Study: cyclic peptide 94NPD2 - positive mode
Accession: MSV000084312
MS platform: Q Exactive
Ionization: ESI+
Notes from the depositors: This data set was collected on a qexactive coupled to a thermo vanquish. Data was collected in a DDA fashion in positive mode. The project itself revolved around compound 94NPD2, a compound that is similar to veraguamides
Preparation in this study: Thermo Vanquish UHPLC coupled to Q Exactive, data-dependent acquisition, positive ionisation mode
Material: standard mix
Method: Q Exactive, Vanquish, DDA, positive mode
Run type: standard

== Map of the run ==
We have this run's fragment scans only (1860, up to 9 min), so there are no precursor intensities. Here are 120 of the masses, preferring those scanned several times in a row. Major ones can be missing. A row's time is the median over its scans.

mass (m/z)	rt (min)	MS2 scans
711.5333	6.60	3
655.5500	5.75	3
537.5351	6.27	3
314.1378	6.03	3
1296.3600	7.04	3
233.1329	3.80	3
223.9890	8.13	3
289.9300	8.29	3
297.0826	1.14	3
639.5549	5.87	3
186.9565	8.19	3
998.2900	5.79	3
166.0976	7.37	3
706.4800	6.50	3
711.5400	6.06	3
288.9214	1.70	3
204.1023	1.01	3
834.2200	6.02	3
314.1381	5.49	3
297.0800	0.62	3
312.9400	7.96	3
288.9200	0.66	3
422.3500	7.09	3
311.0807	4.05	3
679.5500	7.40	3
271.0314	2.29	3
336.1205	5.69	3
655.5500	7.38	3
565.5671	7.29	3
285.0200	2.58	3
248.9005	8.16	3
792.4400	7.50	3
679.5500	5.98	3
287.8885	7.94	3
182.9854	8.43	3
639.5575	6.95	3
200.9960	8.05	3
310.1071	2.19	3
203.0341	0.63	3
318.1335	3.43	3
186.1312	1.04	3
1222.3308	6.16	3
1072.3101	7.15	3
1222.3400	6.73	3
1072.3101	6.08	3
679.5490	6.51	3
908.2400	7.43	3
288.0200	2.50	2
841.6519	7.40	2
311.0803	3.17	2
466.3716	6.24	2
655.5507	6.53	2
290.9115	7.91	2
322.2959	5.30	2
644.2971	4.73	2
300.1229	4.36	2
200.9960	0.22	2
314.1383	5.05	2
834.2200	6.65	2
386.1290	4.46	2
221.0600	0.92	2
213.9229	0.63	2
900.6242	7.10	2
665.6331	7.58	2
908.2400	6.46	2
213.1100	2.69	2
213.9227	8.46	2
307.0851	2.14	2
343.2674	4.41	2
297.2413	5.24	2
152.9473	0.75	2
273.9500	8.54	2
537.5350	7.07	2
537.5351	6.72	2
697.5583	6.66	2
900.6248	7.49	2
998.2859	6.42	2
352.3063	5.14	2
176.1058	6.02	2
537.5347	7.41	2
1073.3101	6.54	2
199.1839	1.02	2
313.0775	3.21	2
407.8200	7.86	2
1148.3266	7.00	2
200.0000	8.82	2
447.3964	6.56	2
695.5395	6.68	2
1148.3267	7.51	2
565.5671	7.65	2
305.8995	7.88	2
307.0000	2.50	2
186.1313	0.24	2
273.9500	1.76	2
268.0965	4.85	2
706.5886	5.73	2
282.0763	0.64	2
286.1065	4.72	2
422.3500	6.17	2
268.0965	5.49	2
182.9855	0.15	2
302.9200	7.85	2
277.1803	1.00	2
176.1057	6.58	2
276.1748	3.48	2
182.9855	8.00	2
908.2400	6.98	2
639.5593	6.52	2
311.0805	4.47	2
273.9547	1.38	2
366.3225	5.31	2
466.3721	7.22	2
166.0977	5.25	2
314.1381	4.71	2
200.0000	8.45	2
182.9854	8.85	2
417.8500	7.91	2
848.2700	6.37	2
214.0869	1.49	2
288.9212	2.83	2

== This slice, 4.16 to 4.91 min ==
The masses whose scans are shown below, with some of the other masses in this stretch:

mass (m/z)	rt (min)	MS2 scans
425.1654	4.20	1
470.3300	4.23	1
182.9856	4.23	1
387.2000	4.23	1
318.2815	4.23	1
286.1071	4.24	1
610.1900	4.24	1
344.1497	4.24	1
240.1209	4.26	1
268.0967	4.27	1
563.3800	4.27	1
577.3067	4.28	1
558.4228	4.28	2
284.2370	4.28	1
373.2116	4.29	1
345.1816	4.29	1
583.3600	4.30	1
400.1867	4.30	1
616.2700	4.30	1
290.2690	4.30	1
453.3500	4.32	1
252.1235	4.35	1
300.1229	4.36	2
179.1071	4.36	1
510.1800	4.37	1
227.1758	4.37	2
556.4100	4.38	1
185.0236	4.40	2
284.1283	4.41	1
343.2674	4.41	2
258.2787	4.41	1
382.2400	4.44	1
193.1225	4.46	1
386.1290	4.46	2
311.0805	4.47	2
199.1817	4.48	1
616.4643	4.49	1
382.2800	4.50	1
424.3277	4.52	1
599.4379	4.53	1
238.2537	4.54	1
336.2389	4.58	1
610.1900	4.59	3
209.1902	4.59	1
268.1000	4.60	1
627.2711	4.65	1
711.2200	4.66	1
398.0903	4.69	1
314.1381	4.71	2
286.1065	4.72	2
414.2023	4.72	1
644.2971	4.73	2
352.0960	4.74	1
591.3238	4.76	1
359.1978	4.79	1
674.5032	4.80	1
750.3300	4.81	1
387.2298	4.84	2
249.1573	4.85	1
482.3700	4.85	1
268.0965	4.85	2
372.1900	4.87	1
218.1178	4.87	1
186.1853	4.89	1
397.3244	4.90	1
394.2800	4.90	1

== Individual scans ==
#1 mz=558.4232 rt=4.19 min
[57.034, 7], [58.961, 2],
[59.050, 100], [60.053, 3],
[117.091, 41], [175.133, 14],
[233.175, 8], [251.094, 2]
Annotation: Best structure, with high confidence: PPG (9), CC(O)COC(C)COC(C)COC(C)COC(C)COC(C)COC(C)COC(C)COC(C)CO (C27H56O10, [M+NH4]+). Likely class: Organooxygen compounds.
Candidates for C27H56O10 [M+NH4]+, with the chance of each: PPG (9), CC(O)COC(C)COC(C)COC(C)COC(C)COC(C)COC(C)COC(C)COC(C)CO 0.97; other 0.03
Annotated peaks: 57.034 C3H5O+; 59.050 C3H7O+; 117.091 C6H13O2+; 175.133 C9H19O3+; 233.175 C12H25O4+

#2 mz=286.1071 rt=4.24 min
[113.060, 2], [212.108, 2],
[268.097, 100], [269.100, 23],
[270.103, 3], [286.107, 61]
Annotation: [M+H]+ of C16H15NO4, probably Coumarin 343, O=C(O)c1cc2cc3c4c(c2oc1=O)CCCN4CCC3.
Candidates for C16H15NO4 [M+H]+, with the chance of each: Coumarin 343, O=C(O)c1cc2cc3c4c(c2oc1=O)CCCN4CCC3 0.82; other 0.18
Annotated peaks: 268.097 C16H14NO3+; 286.107 C16H16NO4+ precursor

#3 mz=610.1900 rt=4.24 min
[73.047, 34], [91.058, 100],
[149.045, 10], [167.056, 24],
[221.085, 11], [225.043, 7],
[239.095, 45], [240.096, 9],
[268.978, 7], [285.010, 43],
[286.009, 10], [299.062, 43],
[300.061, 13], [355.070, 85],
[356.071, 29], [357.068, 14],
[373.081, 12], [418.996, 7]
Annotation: Reads as siloxane background ion.

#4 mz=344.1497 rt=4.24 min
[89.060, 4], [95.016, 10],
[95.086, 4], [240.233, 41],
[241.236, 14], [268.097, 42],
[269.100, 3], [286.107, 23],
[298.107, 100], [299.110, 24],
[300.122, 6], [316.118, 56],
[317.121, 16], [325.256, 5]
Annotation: Likely formula C19H21NO5 ([M+H]+, ion C19H22NO5+).
Annotated peaks: 268.097 C16H14NO3+; 286.107 C16H16NO4+; 298.107 C17H16NO4+; 300.122 C17H18NO4+; 316.118 C17H18NO5+

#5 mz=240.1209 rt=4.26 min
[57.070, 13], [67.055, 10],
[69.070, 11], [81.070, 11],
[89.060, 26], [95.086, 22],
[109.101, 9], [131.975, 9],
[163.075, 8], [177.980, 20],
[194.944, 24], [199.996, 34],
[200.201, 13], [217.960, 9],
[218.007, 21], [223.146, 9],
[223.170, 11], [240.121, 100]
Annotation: By mass alone: 109.101 C8H13+, 95.086 C7H11+, 89.060 C4H9O2+, 81.070 C6H9+, 69.070 C5H9+, 67.055 C5H7+, 57.070 C4H9+. Commonly read as 89.060 (polyethylene glycol unit), though other structures fit.

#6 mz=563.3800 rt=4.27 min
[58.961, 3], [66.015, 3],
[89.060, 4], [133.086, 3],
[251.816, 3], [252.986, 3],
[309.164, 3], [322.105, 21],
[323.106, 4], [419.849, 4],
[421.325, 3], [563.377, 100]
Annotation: Elutes with scan 1, and together they fit one molecule, C27H56O10, as [M+NH4]+ there and [M+Na]+ here. That would make the ion C27H56NaO10+.

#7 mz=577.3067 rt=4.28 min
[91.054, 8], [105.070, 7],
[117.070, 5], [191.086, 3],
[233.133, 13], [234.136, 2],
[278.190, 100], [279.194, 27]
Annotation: By mass alone: 117.070 C9H9+, 105.070 C8H9+, 91.054 C7H7+.

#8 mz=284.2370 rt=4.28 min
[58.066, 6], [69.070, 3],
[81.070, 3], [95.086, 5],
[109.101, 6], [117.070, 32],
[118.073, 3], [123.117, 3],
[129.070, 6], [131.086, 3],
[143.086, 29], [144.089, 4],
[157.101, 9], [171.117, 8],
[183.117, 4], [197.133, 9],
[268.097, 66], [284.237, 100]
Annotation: The ion is C20H30N+.
Annotated peaks: 58.066 C3H8N+; 69.070 C5H9+; 81.070 C6H9+; 95.086 C7H11+; 109.101 C8H13+; 117.070 C9H9+; 123.117 C9H15+; 129.070 C10H9+; 131.086 C10H11+; 143.086 C11H11+; 157.101 C12H13+; 171.117 C13H15+; 183.117 C14H15+; 197.133 C15H17+; 284.237 C20H30N+ precursor

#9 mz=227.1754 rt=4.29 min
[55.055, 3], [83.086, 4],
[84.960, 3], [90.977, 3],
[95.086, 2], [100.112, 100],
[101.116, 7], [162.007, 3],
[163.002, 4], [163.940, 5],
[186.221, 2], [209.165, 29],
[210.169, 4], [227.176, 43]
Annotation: Likely formula C12H22N2O2 ([M+H]+, ion C12H23N2O2+). A better scan would help confirm this.
Candidates for C12H22N2O2 [M+H]+, with the chance of each: 1,8-diazacyclotetradecane-2,7-dione, O=C1CCCCC(=O)NCCCCCCN1 0.40; other 0.60
Annotated peaks: 83.086 C6H11+; 100.112 C6H14N+; 209.165 C12H21N2O+; 227.176 C12H23N2O2+ precursor

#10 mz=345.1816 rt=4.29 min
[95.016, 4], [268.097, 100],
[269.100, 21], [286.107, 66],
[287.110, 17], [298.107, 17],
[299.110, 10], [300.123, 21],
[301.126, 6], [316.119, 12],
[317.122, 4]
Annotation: Best ion formula, uncertain: C19H25N2O4+.
Candidates for C19H21NO4 [M+NH4]+, with the chance of each: CC(C)OC(=O)c1cc2cc3c4c(c2oc1=O)CCCN4CCC3 0.43; other 0.57
Annotated peaks: 268.097 C16H14NO3+; 286.107 C16H16NO4+; 300.123 C17H18NO4+

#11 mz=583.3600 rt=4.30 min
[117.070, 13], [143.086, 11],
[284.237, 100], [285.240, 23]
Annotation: By mass alone: 143.086 C11H11+, 117.070 C9H9+.

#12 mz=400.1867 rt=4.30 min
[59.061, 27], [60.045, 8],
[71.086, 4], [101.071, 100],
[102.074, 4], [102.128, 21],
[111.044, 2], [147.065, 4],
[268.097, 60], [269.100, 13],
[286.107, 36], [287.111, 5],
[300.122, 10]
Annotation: Candidate ion formulas, none certain: C21H26N3O5+ 0.73. The first would be C21H25N3O5 as [M+H]+. If C21H26N3O5+: peaks explained: 300.122 C17H18NO4+, 286.107 C16H16NO4+, 268.097 C16H14NO3+, 147.065 C6H11O4+, 102.128 C6H16N+, 101.071 C4H9N2O+, 60.045 C2H6NO+, 59.061 C2H7N2+.

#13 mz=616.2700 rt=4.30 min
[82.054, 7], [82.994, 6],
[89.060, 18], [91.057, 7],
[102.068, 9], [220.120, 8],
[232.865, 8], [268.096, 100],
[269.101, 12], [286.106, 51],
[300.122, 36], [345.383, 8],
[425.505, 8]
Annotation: Best ion formula, uncertain: C34H38N3O8+. Another ion of the same compound would help confirm this.
Annotated peaks: 268.096 C16H14NO3+; 286.106 C16H16NO4+; 300.122 C17H18NO4+

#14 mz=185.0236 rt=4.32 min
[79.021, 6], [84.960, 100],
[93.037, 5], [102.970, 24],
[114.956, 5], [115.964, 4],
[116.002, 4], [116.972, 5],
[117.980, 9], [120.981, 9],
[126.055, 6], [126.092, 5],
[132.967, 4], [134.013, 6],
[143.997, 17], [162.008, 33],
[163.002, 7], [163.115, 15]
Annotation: Probably not a sample metabolite as such: calcium adduct ion, CaC5H9N2O3+.

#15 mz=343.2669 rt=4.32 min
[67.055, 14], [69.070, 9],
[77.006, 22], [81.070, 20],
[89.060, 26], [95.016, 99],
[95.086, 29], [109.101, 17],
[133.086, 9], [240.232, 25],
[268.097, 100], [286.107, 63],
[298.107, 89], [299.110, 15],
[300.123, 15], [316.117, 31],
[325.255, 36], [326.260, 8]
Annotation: Best ion formula, uncertain: C20H39O2S+. A better scan would help confirm this. Much of the strong signal is not assigned to this ion.

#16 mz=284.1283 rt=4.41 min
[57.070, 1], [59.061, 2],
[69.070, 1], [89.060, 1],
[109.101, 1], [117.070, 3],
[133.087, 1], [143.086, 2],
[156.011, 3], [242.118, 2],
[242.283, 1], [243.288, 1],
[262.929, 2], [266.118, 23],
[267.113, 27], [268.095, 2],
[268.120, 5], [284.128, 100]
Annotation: Neutral losses: H2O to 266.118. By mass alone: 143.086 C11H11+, 117.070 C9H9+, 59.061 C2H7N2+.

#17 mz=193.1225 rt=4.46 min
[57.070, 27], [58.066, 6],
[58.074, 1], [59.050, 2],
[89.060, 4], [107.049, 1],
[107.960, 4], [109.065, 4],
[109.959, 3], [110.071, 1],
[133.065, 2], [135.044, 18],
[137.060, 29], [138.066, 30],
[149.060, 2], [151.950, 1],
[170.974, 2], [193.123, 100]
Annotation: Likely formula C12H16O2 ([M+H]+, ion C12H17O2+).
Annotated peaks: 57.070 C4H9+; 59.050 C3H7O+; 109.065 C7H9O+; 133.065 C9H9O+; 135.044 C8H7O2+; 137.060 C8H9O2+; 149.060 C9H9O2+; 193.123 C12H17O2+ precursor

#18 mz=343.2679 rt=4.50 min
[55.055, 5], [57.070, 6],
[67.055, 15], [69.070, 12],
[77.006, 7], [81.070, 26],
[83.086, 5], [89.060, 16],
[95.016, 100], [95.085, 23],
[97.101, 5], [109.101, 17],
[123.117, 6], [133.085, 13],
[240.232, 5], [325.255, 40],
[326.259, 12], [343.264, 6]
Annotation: Best ion formula, uncertain: C20H39O2S+.
Candidates for C20H38O2S [M+H]+, with the chance of each: CCCCCC=CCC=CCCCCCCCCS(=O)CCO (in silico) 0.16; other 0.84
Annotated peaks: 55.055 C4H7+; 57.070 C4H9+; 67.055 C5H7+; 69.070 C5H9+; 77.006 C2H5OS+; 81.070 C6H9+; 83.086 C6H11+; 95.016 C2H7O2S+; 95.085 C7H11+; 97.101 C7H13+; 109.101 C8H13+; 123.117 C9H15+; 325.255 C20H37OS+; 343.264 C20H39O2S+ precursor

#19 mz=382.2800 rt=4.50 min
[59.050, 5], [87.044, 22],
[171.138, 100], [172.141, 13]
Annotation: Tentatively CCCCCCCC(=O)OCCOCCOCCOCCOCCO (C18H36O7, [M+NH4]+). Likely class: Fatty Acyls.
Candidates for C18H36O7 [M+NH4]+, with the chance of each: CCCCCCCC(=O)OCCOCCOCCOCCOCCO 0.67; other 0.33
Annotated peaks: 59.050 C3H7O+; 87.044 C4H7O2+; 171.138 C10H19O2+

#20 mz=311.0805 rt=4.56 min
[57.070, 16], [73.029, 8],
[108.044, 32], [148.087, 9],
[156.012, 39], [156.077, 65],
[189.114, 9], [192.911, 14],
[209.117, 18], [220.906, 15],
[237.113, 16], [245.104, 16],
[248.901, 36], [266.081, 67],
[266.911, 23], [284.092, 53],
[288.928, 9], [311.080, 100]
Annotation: Tentatively Sulfadimethoxine, COc1cc(NS(=O)(=O)c2ccc(N)cc2)nc(OC)n1 (C12H14N4O4S, [M+H]+). Likely class: Benzene and substituted derivatives.
Candidates for C12H14N4O4S [M+H]+, with the chance of each: Sulfadimethoxine, COc1cc(NS(=O)(=O)c2ccc(N)cc2)nc(OC)n1 0.65; sulphamoprine, COc1cc(OC)nc(NS(=O)(=O)c2ccc(N)cc2)n1 0.19; Sulfadoxine, COc1ncnc(NS(=O)(=O)c2ccc(N)cc2)c1OC 0.07; other 0.09
Annotated peaks: 57.070 C4H9+; 73.029 C3H5O2+; 108.044 C6H6NO+; 148.087 C8H10N3+; 156.012 C6H6NO2S+; 156.077 C6H10N3O2+; 189.114 C10H13N4+; 209.117 C10H15N3O2+•; 237.113 C11H15N3O3+•; 245.104 C12H13N4O2+; 311.080 C12H15N4O4S+ precursor

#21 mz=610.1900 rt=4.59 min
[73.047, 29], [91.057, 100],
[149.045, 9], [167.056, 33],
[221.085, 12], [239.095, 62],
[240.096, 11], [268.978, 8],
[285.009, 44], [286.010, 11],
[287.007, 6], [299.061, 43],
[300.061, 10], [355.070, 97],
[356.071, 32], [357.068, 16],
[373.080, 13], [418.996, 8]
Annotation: Reads as siloxane background ion.

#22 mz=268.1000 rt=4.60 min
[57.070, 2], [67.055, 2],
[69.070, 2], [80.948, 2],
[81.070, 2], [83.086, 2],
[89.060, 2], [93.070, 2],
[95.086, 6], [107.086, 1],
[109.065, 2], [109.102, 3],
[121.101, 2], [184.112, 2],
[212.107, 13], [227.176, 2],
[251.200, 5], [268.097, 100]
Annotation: By mass alone: 121.101 C9H13+, 109.102 C8H13+, 109.065 C7H9O+, 107.086 C8H11+, 95.086 C7H11+, 93.070 C7H9+, 89.060 C4H9O2+, 83.086 C6H11+, 81.070 C6H9+, 69.070 C5H9+, 67.055 C5H7+, 57.070 C4H9+. Commonly read as 89.060 (polyethylene glycol unit), though other structures fit.

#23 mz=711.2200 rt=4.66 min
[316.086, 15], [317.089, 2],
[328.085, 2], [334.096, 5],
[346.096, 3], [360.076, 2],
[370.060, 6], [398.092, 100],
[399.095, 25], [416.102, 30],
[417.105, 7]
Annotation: Candidate ion formulas, none certain: C26H39N4O19+ 0.09.

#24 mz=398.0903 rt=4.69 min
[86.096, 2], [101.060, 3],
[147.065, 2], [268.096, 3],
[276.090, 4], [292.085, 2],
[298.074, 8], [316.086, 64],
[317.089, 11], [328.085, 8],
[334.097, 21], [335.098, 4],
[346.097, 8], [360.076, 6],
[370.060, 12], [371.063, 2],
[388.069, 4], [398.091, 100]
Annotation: Neutral losses: C2H4 to 370.060. Candidate ion formulas, none certain: C17H20NO8S+ 0.60. If C17H20NO8S+: assigned ions: 370.060 C15H16NO8S+, 360.076 C14H18NO8S+, 328.085 C14H18NO6S+, 316.086 C13H18NO6S+, 298.074 C13H16NO5S+, 268.096 C16H14NO3+.

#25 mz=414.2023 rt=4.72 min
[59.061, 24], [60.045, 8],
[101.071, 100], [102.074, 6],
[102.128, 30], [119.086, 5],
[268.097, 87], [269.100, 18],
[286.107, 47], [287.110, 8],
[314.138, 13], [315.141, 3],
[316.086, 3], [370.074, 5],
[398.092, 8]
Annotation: Candidate ion formulas, none certain: C22H28N3O5+ 0.54. The first would be C22H27N3O5 as [M+H]+. If C22H28N3O5+: assigned product ions: 314.138 C18H20NO4+, 286.107 C16H16NO4+, 268.097 C16H14NO3+, 119.086 C9H11+, 102.128 C6H16N+, 101.071 C4H9N2O+, 60.045 C2H6NO+, 59.061 C2H7N2+.

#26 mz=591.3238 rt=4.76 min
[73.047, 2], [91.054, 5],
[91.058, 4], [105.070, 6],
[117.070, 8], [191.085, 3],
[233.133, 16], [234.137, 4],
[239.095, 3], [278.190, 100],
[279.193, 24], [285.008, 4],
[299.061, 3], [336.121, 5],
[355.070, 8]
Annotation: Best ion formula, uncertain: C38H43N2O4+.
Annotated peaks: 91.054 C7H7+; 105.070 C8H9+; 117.070 C9H9+; 233.133 C18H17+; 278.190 C20H24N+; 355.070 C21H11N2O4+

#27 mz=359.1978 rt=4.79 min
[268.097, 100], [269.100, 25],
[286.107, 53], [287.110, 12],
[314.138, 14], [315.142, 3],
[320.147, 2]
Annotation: Best ion formula, uncertain: C20H27N2O4+. Much of the strong signal is not assigned to this ion.

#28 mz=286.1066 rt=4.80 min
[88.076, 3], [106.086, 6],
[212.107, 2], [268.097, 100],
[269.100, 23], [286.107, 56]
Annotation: [M+H]+ of C16H15NO4, probably Coumarin 343, O=C(O)c1cc2cc3c4c(c2oc1=O)CCCN4CCC3. Likely class: Coumarins and derivatives.
Candidates for C16H15NO4 [M+H]+, with the chance of each: Coumarin 343, O=C(O)c1cc2cc3c4c(c2oc1=O)CCCN4CCC3 0.76; other 0.24
Annotated peaks: 268.097 C16H14NO3+; 286.107 C16H16NO4+ precursor

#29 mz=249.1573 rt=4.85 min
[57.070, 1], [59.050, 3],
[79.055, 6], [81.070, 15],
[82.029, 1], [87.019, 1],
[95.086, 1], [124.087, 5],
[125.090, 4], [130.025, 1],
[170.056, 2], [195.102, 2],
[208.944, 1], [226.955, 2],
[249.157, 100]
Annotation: Tentatively 1,8-diazacyclotetradecane-2,7-dione, O=C1CCCCC(=O)NCCCCCCN1 (C12H22N2O2, [M+Na]+). Another ion of the same compound would help confirm this.
Annotated peaks: 57.070 C4H9+; 59.050 C3H7O+; 79.055 C6H7+; 81.070 C6H9+; 82.029 C4H4NO+; 87.019 C2H3N2O2+; 95.086 C7H11+; 249.157 C12H22N2NaO2+ precursor

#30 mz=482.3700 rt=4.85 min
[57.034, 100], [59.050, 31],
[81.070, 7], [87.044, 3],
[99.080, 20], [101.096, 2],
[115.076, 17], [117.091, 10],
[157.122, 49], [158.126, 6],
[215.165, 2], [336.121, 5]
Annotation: Likely formula C24H48O8 ([M+NH4]+, ion C24H52NO8+).
Candidates for C24H48O8 [M+NH4]+, with the chance of each: C=CCOCC(C)OCC(C)OCC(C)OCC(C)OCC(C)OCC(C)OCC(C)O (in silico) 0.22; other 0.78
Annotated peaks: 57.034 C3H5O+; 59.050 C3H7O+; 81.070 C6H9+; 99.080 C6H11O+; 115.076 C6H11O2+; 117.091 C6H13O2+; 157.122 C9H17O2+

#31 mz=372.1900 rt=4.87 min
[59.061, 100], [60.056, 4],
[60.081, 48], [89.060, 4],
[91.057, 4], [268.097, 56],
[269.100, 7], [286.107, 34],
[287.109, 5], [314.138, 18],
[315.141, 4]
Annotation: By mass alone: 60.081 C3H10N+, 59.061 C2H7N2+.

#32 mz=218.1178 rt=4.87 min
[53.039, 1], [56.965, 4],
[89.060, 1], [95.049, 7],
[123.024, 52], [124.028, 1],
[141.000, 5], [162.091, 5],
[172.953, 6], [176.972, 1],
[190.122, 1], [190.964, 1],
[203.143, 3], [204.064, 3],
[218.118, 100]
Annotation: Best ion formula, uncertain: C13H16NO2+.
Annotated peaks: 95.049 C6H7O+; 162.091 C10H12NO+; 218.118 C13H16NO2+ precursor

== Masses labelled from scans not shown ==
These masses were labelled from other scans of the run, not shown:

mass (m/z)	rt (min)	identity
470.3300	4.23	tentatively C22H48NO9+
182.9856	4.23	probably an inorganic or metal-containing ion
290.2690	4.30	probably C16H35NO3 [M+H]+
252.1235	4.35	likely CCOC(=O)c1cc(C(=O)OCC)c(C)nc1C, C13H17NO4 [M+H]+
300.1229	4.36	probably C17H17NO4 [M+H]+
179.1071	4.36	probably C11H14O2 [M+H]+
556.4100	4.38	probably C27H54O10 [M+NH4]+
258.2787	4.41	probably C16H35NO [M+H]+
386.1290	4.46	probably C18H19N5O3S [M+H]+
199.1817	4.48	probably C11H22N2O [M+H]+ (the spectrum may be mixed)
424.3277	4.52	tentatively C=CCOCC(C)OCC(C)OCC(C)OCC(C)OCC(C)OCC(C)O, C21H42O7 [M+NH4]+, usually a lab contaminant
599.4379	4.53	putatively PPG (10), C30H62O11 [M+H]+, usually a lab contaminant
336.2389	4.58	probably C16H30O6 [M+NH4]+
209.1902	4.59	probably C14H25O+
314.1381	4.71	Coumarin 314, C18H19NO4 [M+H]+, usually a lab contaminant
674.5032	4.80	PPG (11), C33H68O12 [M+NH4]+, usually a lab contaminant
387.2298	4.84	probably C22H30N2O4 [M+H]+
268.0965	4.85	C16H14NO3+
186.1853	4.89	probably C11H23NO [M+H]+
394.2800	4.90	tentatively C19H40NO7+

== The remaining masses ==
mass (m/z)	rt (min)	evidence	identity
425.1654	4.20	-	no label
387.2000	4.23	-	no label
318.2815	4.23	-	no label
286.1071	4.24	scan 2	likely Coumarin 343, C16H15NO4 [M+H]+, usually a lab contaminant
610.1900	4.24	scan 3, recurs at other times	probably a siloxane background ion (perhaps background, or a peak's tail)
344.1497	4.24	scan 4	probably C19H21NO5 [M+H]+
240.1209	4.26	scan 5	no label
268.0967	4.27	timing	probably [M+H-H2O]+ of the molecule that gives 286.1071 (likely Coumarin 343), usually a lab contaminant
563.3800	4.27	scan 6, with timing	probably [M+Na]+ of the molecule that gives 558.4228 (PPG (9)), usually a lab contaminant
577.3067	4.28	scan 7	no label
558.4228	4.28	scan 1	PPG (9), C27H56O10 [M+NH4]+, usually a lab contaminant
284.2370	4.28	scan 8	C20H30N+
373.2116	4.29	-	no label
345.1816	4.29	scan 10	tentatively C19H25N2O4+
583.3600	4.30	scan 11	no label
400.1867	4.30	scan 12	no label
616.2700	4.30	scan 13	tentatively C34H38N3O8+
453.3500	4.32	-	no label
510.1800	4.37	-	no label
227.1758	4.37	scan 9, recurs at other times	probably C12H22N2O2 [M+H]+ (perhaps background, or a peak's tail)
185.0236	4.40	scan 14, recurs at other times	probably a calcium adduct ion (perhaps background, or a peak's tail)
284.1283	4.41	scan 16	no label
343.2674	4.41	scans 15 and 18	tentatively C20H39O2S+ (the spectrum may be mixed)
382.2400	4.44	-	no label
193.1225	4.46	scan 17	probably C12H16O2 [M+H]+
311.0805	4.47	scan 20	tentatively Sulfadimethoxine, C12H14N4O4S [M+H]+, often an added standard
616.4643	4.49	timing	probably [M+NH4]+ of the molecule that gives 599.4379 (putatively PPG (10)), usually a lab contaminant
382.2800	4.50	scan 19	tentatively CCCCCCCC(=O)OCCOCCOCCOCCOCCO, C18H36O7 [M+NH4]+, usually a lab contaminant
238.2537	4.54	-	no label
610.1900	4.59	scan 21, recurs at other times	probably a siloxane background ion (perhaps background, or a peak's tail)
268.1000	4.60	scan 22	no label
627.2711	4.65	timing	probably [2M+H]+ of the molecule that gives 314.1381 (Coumarin 314), usually a lab contaminant
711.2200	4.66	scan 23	no label
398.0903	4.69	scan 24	no label
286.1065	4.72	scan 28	likely Coumarin 343, C16H15NO4 [M+H]+, usually a lab contaminant
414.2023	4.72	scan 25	no label
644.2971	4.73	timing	probably [2M+NH4]+ of the molecule that gives 314.1381 (Coumarin 314), usually a lab contaminant
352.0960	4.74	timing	probably [M+K]+ of the molecule that gives 314.1381 (Coumarin 314), usually a lab contaminant
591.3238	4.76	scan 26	tentatively C38H43N2O4+
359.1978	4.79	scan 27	tentatively C20H27N2O4+ (the spectrum may be mixed)
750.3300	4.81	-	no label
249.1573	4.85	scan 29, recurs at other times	tentatively 1,8-diazacyclotetradecane-2,7-dione, C12H22N2O2 [M+Na]+, usually a lab contaminant (perhaps background, or a peak's tail)
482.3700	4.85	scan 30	probably C24H48O8 [M+NH4]+
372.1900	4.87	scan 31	no label
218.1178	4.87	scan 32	tentatively C13H16NO2+
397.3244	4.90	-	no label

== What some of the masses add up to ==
- At 4.24 min, 2 masses probably come from one molecule, likely Coumarin 343 (C16H15NO4), usually a lab contaminant: 286.1071 [M+H]+ and 268.0967 [M+H-H2O]+.
- At 4.28 min, 2 masses probably come from one molecule, PPG (9) (C27H56O10), usually a lab contaminant: 558.4228 [M+NH4]+ and 563.3800 [M+Na]+.
- At 4.53 min, 2 masses probably come from one molecule, putatively PPG (10) (C30H62O11), usually a lab contaminant: 599.4379 [M+H]+ and 616.4643 [M+NH4]+.
- At 4.71 min, 4 masses probably come from one molecule, Coumarin 314 (C18H19NO4), usually a lab contaminant: 314.1381 [M+H]+, 352.0960 [M+K]+, 627.2711 [2M+H]+ and 644.2971 [2M+NH4]+.